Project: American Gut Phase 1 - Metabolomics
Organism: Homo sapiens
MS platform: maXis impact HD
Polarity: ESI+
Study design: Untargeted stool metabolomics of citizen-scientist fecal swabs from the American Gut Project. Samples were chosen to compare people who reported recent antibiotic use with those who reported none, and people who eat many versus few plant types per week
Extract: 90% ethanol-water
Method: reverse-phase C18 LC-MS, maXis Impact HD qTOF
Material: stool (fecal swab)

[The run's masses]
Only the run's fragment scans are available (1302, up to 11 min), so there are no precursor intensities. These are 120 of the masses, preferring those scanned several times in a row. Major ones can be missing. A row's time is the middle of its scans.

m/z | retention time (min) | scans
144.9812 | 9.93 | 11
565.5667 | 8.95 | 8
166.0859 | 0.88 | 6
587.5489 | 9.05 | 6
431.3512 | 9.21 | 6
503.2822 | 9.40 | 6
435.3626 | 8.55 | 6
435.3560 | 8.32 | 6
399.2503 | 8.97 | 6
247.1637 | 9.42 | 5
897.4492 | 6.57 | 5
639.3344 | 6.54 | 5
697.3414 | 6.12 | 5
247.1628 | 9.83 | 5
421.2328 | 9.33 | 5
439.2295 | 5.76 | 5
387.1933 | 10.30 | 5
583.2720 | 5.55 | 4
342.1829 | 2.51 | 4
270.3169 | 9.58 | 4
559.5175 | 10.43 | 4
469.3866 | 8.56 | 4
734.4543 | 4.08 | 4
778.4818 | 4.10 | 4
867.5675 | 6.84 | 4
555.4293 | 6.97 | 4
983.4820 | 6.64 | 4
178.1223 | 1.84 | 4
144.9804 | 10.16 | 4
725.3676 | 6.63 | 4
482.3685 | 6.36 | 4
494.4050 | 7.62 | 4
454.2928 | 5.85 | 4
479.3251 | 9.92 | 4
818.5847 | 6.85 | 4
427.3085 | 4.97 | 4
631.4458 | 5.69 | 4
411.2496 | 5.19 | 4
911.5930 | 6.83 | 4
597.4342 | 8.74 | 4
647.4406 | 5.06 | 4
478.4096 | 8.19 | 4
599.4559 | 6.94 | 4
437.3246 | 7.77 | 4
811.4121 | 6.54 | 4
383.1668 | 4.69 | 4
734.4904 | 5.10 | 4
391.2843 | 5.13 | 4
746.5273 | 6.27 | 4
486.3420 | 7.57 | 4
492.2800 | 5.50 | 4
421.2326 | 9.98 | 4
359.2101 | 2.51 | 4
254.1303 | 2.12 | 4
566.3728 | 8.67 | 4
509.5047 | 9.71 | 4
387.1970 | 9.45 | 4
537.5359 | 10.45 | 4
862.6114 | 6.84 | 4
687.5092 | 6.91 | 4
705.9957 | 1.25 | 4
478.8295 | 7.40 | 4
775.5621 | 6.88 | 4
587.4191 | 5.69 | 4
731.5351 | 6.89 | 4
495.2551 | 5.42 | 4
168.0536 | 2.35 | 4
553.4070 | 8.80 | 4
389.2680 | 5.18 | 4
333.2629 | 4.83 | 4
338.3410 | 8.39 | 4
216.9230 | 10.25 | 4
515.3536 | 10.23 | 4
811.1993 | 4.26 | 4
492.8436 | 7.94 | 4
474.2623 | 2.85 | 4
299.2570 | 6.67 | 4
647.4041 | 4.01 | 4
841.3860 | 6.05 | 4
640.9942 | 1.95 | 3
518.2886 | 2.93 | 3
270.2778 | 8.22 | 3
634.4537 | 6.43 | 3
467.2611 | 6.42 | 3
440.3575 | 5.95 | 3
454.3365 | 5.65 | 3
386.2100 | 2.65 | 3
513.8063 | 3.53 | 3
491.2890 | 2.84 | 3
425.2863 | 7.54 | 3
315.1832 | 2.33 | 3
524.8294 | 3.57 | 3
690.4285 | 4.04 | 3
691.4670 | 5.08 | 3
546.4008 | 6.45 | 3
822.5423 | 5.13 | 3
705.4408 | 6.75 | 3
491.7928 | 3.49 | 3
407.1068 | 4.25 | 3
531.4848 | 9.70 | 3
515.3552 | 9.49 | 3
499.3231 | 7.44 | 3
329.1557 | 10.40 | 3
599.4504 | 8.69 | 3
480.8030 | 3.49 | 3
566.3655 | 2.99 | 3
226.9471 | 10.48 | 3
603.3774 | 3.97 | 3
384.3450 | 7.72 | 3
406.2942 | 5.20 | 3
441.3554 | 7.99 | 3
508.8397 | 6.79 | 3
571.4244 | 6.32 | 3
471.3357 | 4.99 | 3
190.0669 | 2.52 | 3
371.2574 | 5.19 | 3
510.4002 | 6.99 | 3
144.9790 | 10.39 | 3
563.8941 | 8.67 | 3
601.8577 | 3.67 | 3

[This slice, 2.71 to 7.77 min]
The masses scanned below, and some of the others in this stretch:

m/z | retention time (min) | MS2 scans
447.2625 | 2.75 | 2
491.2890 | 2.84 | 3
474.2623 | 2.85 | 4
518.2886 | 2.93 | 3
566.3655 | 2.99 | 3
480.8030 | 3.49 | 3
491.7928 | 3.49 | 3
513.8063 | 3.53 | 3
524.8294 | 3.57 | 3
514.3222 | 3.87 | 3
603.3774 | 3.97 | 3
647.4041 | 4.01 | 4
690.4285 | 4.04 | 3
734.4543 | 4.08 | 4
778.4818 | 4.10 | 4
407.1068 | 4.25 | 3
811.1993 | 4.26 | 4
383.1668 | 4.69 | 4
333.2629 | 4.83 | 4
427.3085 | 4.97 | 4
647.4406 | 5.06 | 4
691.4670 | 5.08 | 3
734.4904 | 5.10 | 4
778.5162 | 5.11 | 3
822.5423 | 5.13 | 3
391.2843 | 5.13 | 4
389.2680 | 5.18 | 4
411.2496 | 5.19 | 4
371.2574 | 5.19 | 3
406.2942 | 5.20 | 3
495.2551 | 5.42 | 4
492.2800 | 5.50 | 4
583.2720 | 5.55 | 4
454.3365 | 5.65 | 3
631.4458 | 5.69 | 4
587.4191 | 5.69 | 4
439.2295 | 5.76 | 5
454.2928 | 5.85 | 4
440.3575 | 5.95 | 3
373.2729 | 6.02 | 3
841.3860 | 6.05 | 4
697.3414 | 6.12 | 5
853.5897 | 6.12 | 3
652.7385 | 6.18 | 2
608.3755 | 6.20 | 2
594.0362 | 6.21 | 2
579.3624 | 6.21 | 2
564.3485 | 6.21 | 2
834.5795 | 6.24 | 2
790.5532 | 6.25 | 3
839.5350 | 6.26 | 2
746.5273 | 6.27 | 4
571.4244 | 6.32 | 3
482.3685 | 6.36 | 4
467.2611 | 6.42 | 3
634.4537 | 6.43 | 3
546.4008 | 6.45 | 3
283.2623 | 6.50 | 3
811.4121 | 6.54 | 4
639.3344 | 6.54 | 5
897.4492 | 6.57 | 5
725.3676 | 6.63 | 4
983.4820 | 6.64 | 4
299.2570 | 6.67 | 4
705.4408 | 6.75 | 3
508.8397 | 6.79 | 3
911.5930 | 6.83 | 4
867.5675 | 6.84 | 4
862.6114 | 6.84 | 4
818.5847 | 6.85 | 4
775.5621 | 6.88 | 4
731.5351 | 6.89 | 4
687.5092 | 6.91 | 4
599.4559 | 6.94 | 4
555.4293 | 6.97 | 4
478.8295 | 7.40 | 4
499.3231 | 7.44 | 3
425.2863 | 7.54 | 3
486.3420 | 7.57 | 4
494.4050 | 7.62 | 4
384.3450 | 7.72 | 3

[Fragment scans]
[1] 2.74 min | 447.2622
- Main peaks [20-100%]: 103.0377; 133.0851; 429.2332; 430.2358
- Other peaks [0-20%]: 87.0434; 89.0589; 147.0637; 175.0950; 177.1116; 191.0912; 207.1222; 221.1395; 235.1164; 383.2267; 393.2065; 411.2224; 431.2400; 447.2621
By mass alone: 89.0589 C4H9O2+, 87.0434 C4H7O2+. Commonly read as 89.0589 (polyethylene glycol unit), though other structures fit.

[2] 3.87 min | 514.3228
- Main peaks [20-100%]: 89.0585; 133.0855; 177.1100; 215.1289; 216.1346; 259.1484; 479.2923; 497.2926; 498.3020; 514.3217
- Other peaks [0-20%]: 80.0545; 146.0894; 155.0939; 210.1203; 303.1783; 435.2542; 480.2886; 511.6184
Composition C23H48NO11+; not identified further. (p = 0.95).
Fragment ions:
89.0585 C4H9O2+
133.0855 C6H13O3+
215.1289 C14H17NO+•
259.1484 C20H19+
497.2926 C23H45O11+ loss of NH3
514.3217 precursor

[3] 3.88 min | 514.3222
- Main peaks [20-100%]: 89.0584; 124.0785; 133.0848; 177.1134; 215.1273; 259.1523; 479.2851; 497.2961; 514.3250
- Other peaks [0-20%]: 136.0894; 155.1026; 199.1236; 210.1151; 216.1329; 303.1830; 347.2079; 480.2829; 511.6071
Composition C23H48NO11+; not identified further. (p = 0.95).
Fragment ions:
133.0848 C6H13O3+
177.1134 C11H15NO+•
215.1273 C11H19O4+
259.1523 C13H23O5+
479.2851 C23H43O10+ loss of H2O + NH3
497.2961 C23H45O11+ loss of NH3
514.3250 precursor

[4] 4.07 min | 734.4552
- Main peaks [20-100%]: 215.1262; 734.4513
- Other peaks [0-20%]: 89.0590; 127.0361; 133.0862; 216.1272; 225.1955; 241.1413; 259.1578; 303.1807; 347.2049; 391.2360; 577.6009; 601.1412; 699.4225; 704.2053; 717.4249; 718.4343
Composition C33H68NO16+; not identified further. (p = 0.95).
Fragment ions:
89.0590 C4H9O2+
133.0862 C6H13O3+
215.1262 C11H19O4+
259.1578 C16H21NO2+•
303.1807 C15H27O6+
347.2049 C17H31O7+
391.2360 C22H33NO5+•
717.4249 C33H65O16+ loss of NH3
734.4513 precursor

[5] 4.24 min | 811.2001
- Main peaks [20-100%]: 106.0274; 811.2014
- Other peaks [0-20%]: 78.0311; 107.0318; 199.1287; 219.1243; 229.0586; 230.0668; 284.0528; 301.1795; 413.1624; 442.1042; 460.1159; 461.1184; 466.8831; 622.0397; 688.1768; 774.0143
Ion C42H31N6O12+, likely [M+H]+ of C42H30N6O12; structure open. (p = 0.92).
Candidates for C42H30N6O12 [M+H]+, with the chance of each:
inositol hexanicotinate, O=C(OC1C(OC(=O)c2cccnc2)C(OC(=O)c2cccnc2)C(OC(=O)c2cccnc2)C(OC(=O)c2cccnc2)C1OC(=O)c1cccnc1)c1cccnc1, p=46%
O=C(OC1C(OC(=O)c2cccnc2)C(OC(=O)c2cccnc2)C(OC(=O)c2ccccn2)C(OC(=O)c2cccnc2)C1OC(=O)c1cccnc1)c1cccnc1, p=17%
O=C(OC1C(OC(=O)c2cccnc2)C(OC(=O)c2cccnc2)C(OC(=O)c2cccnc2)C(OC(=O)c2cccnc2)C1OC(=O)c1cccnc1)c1ccncc1, p=12%
O=C(c1cccnc1)C1(O)C(O)(C(=O)c2cccnc2)C(O)(C(=O)c2cccnc2)C(O)(C(=O)c2cccnc2)C(O)(C(=O)c2cccnc2)C1(O)C(=O)c1cccnc1, p=5%
something else, p=20%
Fragment ions:
106.0274 C4H2N4+•
219.1243 C11H15N4O+
688.1768 C39H30NO11+ loss of C3HN5O
811.2014 precursor

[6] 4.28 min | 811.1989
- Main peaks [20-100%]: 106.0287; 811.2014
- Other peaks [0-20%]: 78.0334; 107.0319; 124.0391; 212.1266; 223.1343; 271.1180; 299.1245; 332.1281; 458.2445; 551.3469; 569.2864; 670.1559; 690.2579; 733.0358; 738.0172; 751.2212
Ion C42H31N6O12+, likely [M+H]+ of C42H30N6O12; structure open. (p = 1.00).
Candidates for C42H30N6O12 [M+H]+, with the chance of each:
inositol hexanicotinate, O=C(OC1C(OC(=O)c2cccnc2)C(OC(=O)c2cccnc2)C(OC(=O)c2cccnc2)C(OC(=O)c2cccnc2)C1OC(=O)c1cccnc1)c1cccnc1, p=46%
O=C(OC1C(OC(=O)c2cccnc2)C(OC(=O)c2cccnc2)C(OC(=O)c2ccccn2)C(OC(=O)c2cccnc2)C1OC(=O)c1cccnc1)c1cccnc1, p=19%
O=C(OC1C(OC(=O)c2cccnc2)C(OC(=O)c2cccnc2)C(OC(=O)c2cccnc2)C(OC(=O)c2cccnc2)C1OC(=O)c1cccnc1)c1ccncc1, p=16%
something else, p=19%
Fragment ions:
78.0334 C5H4N+
106.0287 C6H4NO+
124.0391 C6H6NO2+
811.2014 precursor

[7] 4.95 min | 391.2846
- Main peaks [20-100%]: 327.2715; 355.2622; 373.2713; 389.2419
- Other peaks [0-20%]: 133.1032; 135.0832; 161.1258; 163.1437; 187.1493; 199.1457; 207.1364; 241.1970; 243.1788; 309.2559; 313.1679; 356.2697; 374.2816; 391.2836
Composition C24H39O4+; not identified further. (p = 1.00).
Candidates for C24H38O4 [M+H]+, with the chance of each:
3a,7k-chenodeoxy-cholic-acid, CC(CCC(=O)O)C1CCC2C3C(=O)CC4CC(O)CCC4(C)C3CCC12C, p=7%
CC(CCC(=O)O)C1CCC2C3CCC4CCCCC4(C)C3C(=O)C(O)C12C, p=4%
12-Ketolithocholic acid, CC(CCC(=O)O)C1CCC2C3CCC4CC(O)CCC4(C)C3CC(=O)C12C, p=3%
something else, p=86%
Fragment ions:
207.1364 C13H19O2+ loss of C11H20O2
309.2559 C23H33+
355.2622 C24H35O2+ loss of 2 H2O
356.2697 C24H36O2+•
373.2713 C24H37O3+ loss of H2O
391.2836 precursor

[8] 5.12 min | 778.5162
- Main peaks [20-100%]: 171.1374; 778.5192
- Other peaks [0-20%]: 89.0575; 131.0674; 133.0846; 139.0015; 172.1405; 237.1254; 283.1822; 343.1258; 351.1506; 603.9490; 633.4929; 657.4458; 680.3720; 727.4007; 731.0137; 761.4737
Composition C36H76NO16+; not identified further. Another ion of the same compound would help confirm this. (p = 0.93).
Fragment ions:
171.1374 C10H19O2+
633.4929 C35H69O9+
778.5192 precursor

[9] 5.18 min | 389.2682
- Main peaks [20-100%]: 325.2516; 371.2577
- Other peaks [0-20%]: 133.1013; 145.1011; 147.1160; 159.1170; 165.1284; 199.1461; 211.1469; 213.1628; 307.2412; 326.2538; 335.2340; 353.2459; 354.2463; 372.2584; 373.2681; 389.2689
Composition C24H37O4+; not identified further. (p = 1.00).
Fragment ions:
133.1013 C10H13+
145.1011 C11H13+
147.1160 C11H15+
213.1628 C16H21+ loss of C8H16O4
325.2516 C23H33O+ loss of CH2O2 + H2O
353.2459 C24H33O2+ loss of 2 H2O
371.2577 C24H35O3+ loss of H2O
389.2689 precursor

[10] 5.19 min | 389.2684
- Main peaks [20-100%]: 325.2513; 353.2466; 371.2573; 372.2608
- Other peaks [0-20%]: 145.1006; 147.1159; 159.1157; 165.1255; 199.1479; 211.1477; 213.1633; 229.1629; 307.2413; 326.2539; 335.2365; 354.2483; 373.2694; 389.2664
Composition C24H37O4+; not identified further. (p = 1.00).
Fragment ions:
145.1006 C11H13+
147.1159 C11H15+
159.1157 C12H15+
211.1477 C16H19+ loss of C8H18O4
213.1633 C16H21+ loss of C8H16O4
307.2413 C23H31+
325.2513 C23H33O+ loss of CH2O2 + H2O
335.2365 C24H31O+ loss of 3 H2O
353.2466 C24H33O2+ loss of 2 H2O
371.2573 C24H35O3+ loss of H2O
389.2664 precursor

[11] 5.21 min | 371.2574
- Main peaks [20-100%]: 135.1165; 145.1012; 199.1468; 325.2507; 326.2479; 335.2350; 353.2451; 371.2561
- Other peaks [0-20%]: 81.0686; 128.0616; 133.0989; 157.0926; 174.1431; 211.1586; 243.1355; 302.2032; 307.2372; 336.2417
Composition C24H35O3+; not identified further. (p = 1.00).
Fragment ions:
128.0616 C10H8+•
135.1165 C10H15+
145.1012 C11H13+
199.1468 C15H19+ loss of C9H16O3
302.2032 C23H26+•
325.2507 C23H33O+ loss of CH2O2
335.2350 C24H31O+ loss of 2 H2O
353.2451 C24H33O2+ loss of H2O
371.2561 precursor

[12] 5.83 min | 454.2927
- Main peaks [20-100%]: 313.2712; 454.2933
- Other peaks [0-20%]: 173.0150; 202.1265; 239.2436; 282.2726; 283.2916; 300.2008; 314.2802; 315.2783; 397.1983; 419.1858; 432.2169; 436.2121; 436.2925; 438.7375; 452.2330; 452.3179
Lipid: LPE 16:0 (C21H44NO7P, [M+H]+).
Fragment ions:
313.2712 C19H37O3+ loss of C2H8NO4P
454.2933 precursor

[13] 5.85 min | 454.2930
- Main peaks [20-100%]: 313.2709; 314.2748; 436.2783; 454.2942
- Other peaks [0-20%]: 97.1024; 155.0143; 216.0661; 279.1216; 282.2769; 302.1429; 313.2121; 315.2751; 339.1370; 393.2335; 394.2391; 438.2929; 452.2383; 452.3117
LPE 16:0, C21H44NO7P, [M+H]+; lysophosphatidylethanolamine by its class-specific fragments.
Fragment ions:
282.2769 C18H36NO+ loss of C3H9O6P
313.2121 C14H34O5P+ loss of C7H11NO2
454.2942 precursor

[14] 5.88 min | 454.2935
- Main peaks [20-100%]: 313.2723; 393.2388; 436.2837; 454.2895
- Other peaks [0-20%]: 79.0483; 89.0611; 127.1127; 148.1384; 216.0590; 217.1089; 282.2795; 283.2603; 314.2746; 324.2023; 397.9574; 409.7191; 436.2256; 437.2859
lysophosphatidylethanolamine; LPE 16:0; C21H44NO7P; [M+H]+. The spectrum gives chain length, not branching or attachment site.
Fragment ions:
282.2795 C18H36NO+ loss of C3H9O6P
313.2723 C19H37O3+ loss of C2H8NO4P
393.2388 C19H38O6P+ loss of C2H7NO
436.2837 C21H43NO6P+ loss of H2O
454.2895 precursor

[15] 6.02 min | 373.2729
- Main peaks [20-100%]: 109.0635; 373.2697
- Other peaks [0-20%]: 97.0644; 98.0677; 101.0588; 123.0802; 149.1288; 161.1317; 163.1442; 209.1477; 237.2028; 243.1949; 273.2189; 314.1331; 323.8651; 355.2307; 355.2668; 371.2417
By mass alone: 161.1317 C12H17+.

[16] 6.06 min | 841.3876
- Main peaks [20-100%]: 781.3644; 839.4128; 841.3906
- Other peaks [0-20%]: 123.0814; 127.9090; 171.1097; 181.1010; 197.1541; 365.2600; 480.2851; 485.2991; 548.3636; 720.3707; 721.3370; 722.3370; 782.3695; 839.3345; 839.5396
Neutral losses: C2H4O2 to 781.3644.

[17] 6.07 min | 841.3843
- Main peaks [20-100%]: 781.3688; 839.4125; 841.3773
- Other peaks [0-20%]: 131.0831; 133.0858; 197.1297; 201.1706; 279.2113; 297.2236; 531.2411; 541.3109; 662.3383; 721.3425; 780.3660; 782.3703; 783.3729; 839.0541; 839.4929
Ion formula probably C39H62NaO18+. Another ion of the same compound would help confirm this.

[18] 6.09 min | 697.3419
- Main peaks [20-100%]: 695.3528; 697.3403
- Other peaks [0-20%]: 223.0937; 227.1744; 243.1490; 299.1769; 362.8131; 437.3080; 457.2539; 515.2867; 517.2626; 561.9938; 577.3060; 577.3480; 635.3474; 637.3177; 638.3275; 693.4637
Ion formula probably C33H54NaO14+. This scan alone may not settle the call.

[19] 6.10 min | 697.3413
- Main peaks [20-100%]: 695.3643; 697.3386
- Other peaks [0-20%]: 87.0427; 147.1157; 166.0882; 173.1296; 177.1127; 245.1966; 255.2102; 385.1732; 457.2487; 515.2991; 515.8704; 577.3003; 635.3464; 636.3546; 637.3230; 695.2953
Ion formula probably C33H54NaO14+. This scan alone may not settle the call.

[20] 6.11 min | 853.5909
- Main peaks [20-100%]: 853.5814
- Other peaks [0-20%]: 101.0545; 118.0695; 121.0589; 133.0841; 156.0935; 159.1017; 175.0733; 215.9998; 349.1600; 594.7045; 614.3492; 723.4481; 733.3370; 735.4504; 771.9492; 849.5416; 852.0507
Ion formula probably C42H86NaO15+. Another ion of the same compound would help confirm this.

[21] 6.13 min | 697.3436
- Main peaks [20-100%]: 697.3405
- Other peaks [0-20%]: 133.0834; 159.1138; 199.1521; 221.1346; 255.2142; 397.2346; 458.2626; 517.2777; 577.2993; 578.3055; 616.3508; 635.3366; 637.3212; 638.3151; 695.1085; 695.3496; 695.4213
Ion formula probably C33H54NaO14+. This scan alone may not settle the call.

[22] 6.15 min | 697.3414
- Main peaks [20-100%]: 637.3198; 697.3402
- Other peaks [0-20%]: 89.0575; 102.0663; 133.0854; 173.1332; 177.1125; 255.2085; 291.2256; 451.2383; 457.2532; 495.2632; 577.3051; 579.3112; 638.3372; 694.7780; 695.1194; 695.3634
Ion formula probably C33H54NaO14+. This scan alone may not settle the call.

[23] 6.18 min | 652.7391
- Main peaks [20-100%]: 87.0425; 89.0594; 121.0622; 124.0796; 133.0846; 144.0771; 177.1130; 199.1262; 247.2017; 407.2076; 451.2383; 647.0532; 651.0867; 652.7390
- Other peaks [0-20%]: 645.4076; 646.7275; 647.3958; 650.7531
By mass alone: 89.0594 C4H9O2+. Commonly read as 89.0594 (polyethylene glycol unit), though other structures fit.

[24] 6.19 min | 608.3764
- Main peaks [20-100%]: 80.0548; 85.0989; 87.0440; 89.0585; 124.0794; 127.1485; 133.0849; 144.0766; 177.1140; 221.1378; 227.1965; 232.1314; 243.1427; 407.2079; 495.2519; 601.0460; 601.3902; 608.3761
By mass alone: 127.1485 C9H19+, 87.0440 C4H7O2+.

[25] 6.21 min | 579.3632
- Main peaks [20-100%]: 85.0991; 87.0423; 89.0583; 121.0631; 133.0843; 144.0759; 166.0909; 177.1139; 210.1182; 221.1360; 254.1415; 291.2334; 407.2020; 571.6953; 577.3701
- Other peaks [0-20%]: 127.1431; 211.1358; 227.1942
By mass alone: 144.0759 C5H10N3O2+.

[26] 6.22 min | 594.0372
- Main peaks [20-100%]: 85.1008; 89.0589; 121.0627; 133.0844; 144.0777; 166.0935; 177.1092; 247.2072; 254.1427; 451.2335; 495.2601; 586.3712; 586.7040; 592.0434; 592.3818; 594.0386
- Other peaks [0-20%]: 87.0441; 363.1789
By mass alone: 89.0589 C4H9O2+, 87.0441 C4H7O2+, 85.1008 C6H13+. Commonly read as 89.0589 (polyethylene glycol unit), though other structures fit.

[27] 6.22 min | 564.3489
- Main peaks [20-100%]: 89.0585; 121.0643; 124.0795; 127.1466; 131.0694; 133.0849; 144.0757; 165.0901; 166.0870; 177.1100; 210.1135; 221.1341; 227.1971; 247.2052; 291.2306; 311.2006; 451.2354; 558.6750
By mass alone: 166.0870 C9H12NO2+, 144.0757 C5H10N3O2+.

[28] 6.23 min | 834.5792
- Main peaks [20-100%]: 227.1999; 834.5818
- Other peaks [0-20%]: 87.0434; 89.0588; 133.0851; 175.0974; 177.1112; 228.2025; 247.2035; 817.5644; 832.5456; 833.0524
[M+NH4]+ of C40H80O16; probably CCCCCCCCCCCC(=O)OCCOCCOCCOCCOCCOCCOCCOCCOCCOCCOCCOCCOCCOCCO or a near isomer. (p = 0.76).
Fragment ions:
89.0588 C4H9O2+
133.0851 C6H13O3+
177.1112 C8H17O4+
227.1999 C14H27O2+
834.5818 precursor

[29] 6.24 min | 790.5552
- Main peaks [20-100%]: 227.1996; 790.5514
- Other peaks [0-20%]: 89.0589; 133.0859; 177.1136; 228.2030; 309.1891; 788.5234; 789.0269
[M+NH4]+ of C38H76O15; probably CCCCCCCCCCCC(=O)OCCOCCOCCOCCOCCOCCOCCOCCOCCOCCOCCOCCOCCO or a near isomer. (p = 0.73).
Fragment ions:
89.0589 C4H9O2+
133.0859 C6H13O3+
227.1996 C14H27O2+
790.5514 precursor

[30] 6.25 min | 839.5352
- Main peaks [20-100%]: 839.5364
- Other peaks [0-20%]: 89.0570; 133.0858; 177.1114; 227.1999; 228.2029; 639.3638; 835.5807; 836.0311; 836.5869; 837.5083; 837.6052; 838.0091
Comes out with scan 28, and together they fit one molecule, C40H80O16, as [M+NH4]+ there and [M+Na]+ here. [M+Na]+ of C40H80O16; a weak lead is CCCCCCCCCCCC(=O)OCCOCCOCCOCCOCCOCCOCCOCCOCCOCCOCCOCCOCCOCCO or something close to it.

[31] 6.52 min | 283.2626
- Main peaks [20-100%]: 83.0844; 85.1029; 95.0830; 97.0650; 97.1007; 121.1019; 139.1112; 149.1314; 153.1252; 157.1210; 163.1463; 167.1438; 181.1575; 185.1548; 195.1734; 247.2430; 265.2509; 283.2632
Composition C18H35O2+; not identified further. (p = 1.00).
Fragment ions:
83.0844 C6H11+
97.0650 C6H9O+ loss of C12H26O
97.1007 C7H13+ loss of C11H22O2
121.1019 C9H13+
139.1112 C9H15O+ loss of C9H20O
149.1314 C11H17+
157.1210 C9H17O2+ loss of C9H18
167.1438 C11H19O+ loss of C7H16O
181.1575 C12H21O+ loss of C6H14O
195.1734 C13H23O+ loss of C5H12O
247.2430 C18H31+ loss of 2 H2O
265.2509 C18H33O+ loss of H2O
283.2632 precursor

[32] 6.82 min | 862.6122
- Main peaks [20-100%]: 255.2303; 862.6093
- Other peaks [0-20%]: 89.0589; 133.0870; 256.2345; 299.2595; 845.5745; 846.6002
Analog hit: *OCC(COP(=O)(O)OCC(CO)O*)O* with * = 3 chains, 42:2 in total | [M+NH4]+ | delta -28.0313 | -C2H4. 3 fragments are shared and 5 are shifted. So [M+NH4]+ of C46H85O11P. The scaffold is a hypothesis.
Fragment ions:
255.2303 C16H31O2+
862.6093 precursor

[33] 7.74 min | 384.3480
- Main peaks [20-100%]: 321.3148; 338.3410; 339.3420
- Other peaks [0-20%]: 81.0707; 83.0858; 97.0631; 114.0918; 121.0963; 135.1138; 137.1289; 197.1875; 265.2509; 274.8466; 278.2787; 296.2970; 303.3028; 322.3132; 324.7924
Composition C23H46NO3+; not identified further. (p = 0.99).
Fragment ions:
83.0858 C6H11+
114.0918 C6H12NO+
265.2509 C18H33O+ loss of C5H13NO2
303.3028 C22H39+
321.3148 C22H41O+ loss of CH5NO2
338.3410 C22H44NO+ loss of CH2O2

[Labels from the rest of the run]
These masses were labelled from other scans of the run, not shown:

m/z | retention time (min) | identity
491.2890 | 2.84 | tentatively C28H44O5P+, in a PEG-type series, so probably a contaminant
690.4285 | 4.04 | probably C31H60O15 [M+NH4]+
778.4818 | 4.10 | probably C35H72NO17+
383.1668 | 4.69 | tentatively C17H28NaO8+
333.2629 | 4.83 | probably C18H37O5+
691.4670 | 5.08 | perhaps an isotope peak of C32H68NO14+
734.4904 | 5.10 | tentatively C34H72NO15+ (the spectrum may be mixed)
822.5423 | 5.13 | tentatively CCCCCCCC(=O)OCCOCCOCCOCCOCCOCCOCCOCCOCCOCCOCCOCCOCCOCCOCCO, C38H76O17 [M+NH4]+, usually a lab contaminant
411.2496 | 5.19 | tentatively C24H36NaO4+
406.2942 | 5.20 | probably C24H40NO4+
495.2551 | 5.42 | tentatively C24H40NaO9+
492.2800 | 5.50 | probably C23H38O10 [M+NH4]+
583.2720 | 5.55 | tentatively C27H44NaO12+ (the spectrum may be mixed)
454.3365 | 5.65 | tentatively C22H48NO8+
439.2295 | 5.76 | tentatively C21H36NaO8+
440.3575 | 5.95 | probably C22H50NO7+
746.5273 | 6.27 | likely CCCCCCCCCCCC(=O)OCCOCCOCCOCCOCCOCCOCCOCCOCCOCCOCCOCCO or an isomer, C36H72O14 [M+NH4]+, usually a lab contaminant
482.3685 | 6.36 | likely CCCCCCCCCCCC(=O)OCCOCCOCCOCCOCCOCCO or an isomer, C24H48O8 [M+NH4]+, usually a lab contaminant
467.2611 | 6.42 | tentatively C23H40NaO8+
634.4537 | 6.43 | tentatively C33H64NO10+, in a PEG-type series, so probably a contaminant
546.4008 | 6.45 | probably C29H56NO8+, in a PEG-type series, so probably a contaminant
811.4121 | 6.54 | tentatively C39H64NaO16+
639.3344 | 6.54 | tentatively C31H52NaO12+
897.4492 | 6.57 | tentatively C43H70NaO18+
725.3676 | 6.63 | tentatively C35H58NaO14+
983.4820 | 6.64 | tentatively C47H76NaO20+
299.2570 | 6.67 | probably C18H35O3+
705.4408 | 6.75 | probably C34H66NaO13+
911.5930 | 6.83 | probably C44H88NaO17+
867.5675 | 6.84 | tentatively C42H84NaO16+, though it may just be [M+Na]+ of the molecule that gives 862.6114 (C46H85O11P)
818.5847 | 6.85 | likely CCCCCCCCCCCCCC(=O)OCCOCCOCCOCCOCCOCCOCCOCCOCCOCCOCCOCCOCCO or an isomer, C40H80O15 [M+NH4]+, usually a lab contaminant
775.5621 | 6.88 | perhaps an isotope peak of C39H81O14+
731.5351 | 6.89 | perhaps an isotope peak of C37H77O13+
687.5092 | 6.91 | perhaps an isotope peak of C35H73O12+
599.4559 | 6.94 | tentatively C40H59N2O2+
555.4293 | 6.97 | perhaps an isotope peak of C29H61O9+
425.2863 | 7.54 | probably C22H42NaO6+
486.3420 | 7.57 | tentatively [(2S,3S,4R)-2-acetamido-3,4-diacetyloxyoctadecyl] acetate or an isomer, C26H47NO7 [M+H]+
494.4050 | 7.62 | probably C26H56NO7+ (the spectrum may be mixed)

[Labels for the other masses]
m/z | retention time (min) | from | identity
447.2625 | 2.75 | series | probably an ethoxylated polymer, in a series 44.026 Da apart in neutral mass
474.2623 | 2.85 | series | probably an ethoxylated polymer, in a series 44.026 Da apart in neutral mass
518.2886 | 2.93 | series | probably an ethoxylated polymer, in a series 44.026 Da apart in neutral mass
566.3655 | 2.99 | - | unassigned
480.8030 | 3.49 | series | probably an ethoxylated polymer, in a series 44.026 Da apart in neutral mass
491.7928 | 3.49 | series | probably an ethoxylated polymer, in a series 44.026 Da apart in neutral mass
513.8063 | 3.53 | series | probably an ethoxylated polymer, in a series 44.026 Da apart in neutral mass
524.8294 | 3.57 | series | probably an ethoxylated polymer, in a series 44.026 Da apart in neutral mass
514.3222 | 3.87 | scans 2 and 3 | C23H48NO11+
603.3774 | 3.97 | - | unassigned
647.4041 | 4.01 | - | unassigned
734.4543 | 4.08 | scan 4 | C33H68NO16+
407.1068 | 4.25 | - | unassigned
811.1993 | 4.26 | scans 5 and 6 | probably C42H30N6O12 [M+H]+
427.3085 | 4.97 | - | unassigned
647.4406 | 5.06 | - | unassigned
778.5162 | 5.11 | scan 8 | probably C36H76NO16+
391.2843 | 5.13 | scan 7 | C24H39O4+
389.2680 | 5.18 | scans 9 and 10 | C24H37O4+
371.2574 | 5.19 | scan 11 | C24H35O3+
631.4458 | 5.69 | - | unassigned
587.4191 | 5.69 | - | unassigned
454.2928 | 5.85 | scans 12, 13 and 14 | LPE 16:0, C21H44NO7P [M+H]+
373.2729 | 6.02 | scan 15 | unassigned
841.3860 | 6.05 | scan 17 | tentatively C39H62NaO18+
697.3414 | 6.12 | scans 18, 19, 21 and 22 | tentatively C33H54NaO14+
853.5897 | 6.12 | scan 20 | tentatively C42H86NaO15+
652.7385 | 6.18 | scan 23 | unassigned
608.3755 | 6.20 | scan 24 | unassigned
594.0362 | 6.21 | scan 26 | unassigned
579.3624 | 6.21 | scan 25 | unassigned
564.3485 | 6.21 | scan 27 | unassigned
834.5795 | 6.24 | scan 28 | likely CCCCCCCCCCCC(=O)OCCOCCOCCOCCOCCOCCOCCOCCOCCOCCOCCOCCOCCOCCO or an isomer, C40H80O16 [M+NH4]+, usually a lab contaminant
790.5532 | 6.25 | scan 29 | likely CCCCCCCCCCCC(=O)OCCOCCOCCOCCOCCOCCOCCOCCOCCOCCOCCOCCOCCO or an isomer, C38H76O15 [M+NH4]+, usually a lab contaminant
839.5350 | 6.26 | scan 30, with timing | probably [M+Na]+ of the molecule that gives 834.5795 (C40H80O16), usually a lab contaminant
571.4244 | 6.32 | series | probably an ethoxylated polymer, in a series 44.026 Da apart in neutral mass
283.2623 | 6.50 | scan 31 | C18H35O2+
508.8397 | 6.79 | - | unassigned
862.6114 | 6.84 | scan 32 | probably C46H85O11P [M+NH4]+
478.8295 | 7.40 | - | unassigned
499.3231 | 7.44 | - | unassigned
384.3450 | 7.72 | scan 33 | C23H46NO3+

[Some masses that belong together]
- At 6.24 min, 2 masses probably come from one molecule, likely CCCCCCCCCCCC(=O)OCCOCCOCCOCCOCCOCCOCCOCCOCCOCCOCCOCCOCCOCCO or an isomer (C40H80O16), usually a lab contaminant: 834.5795 [M+NH4]+ and 839.5350 [M+Na]+.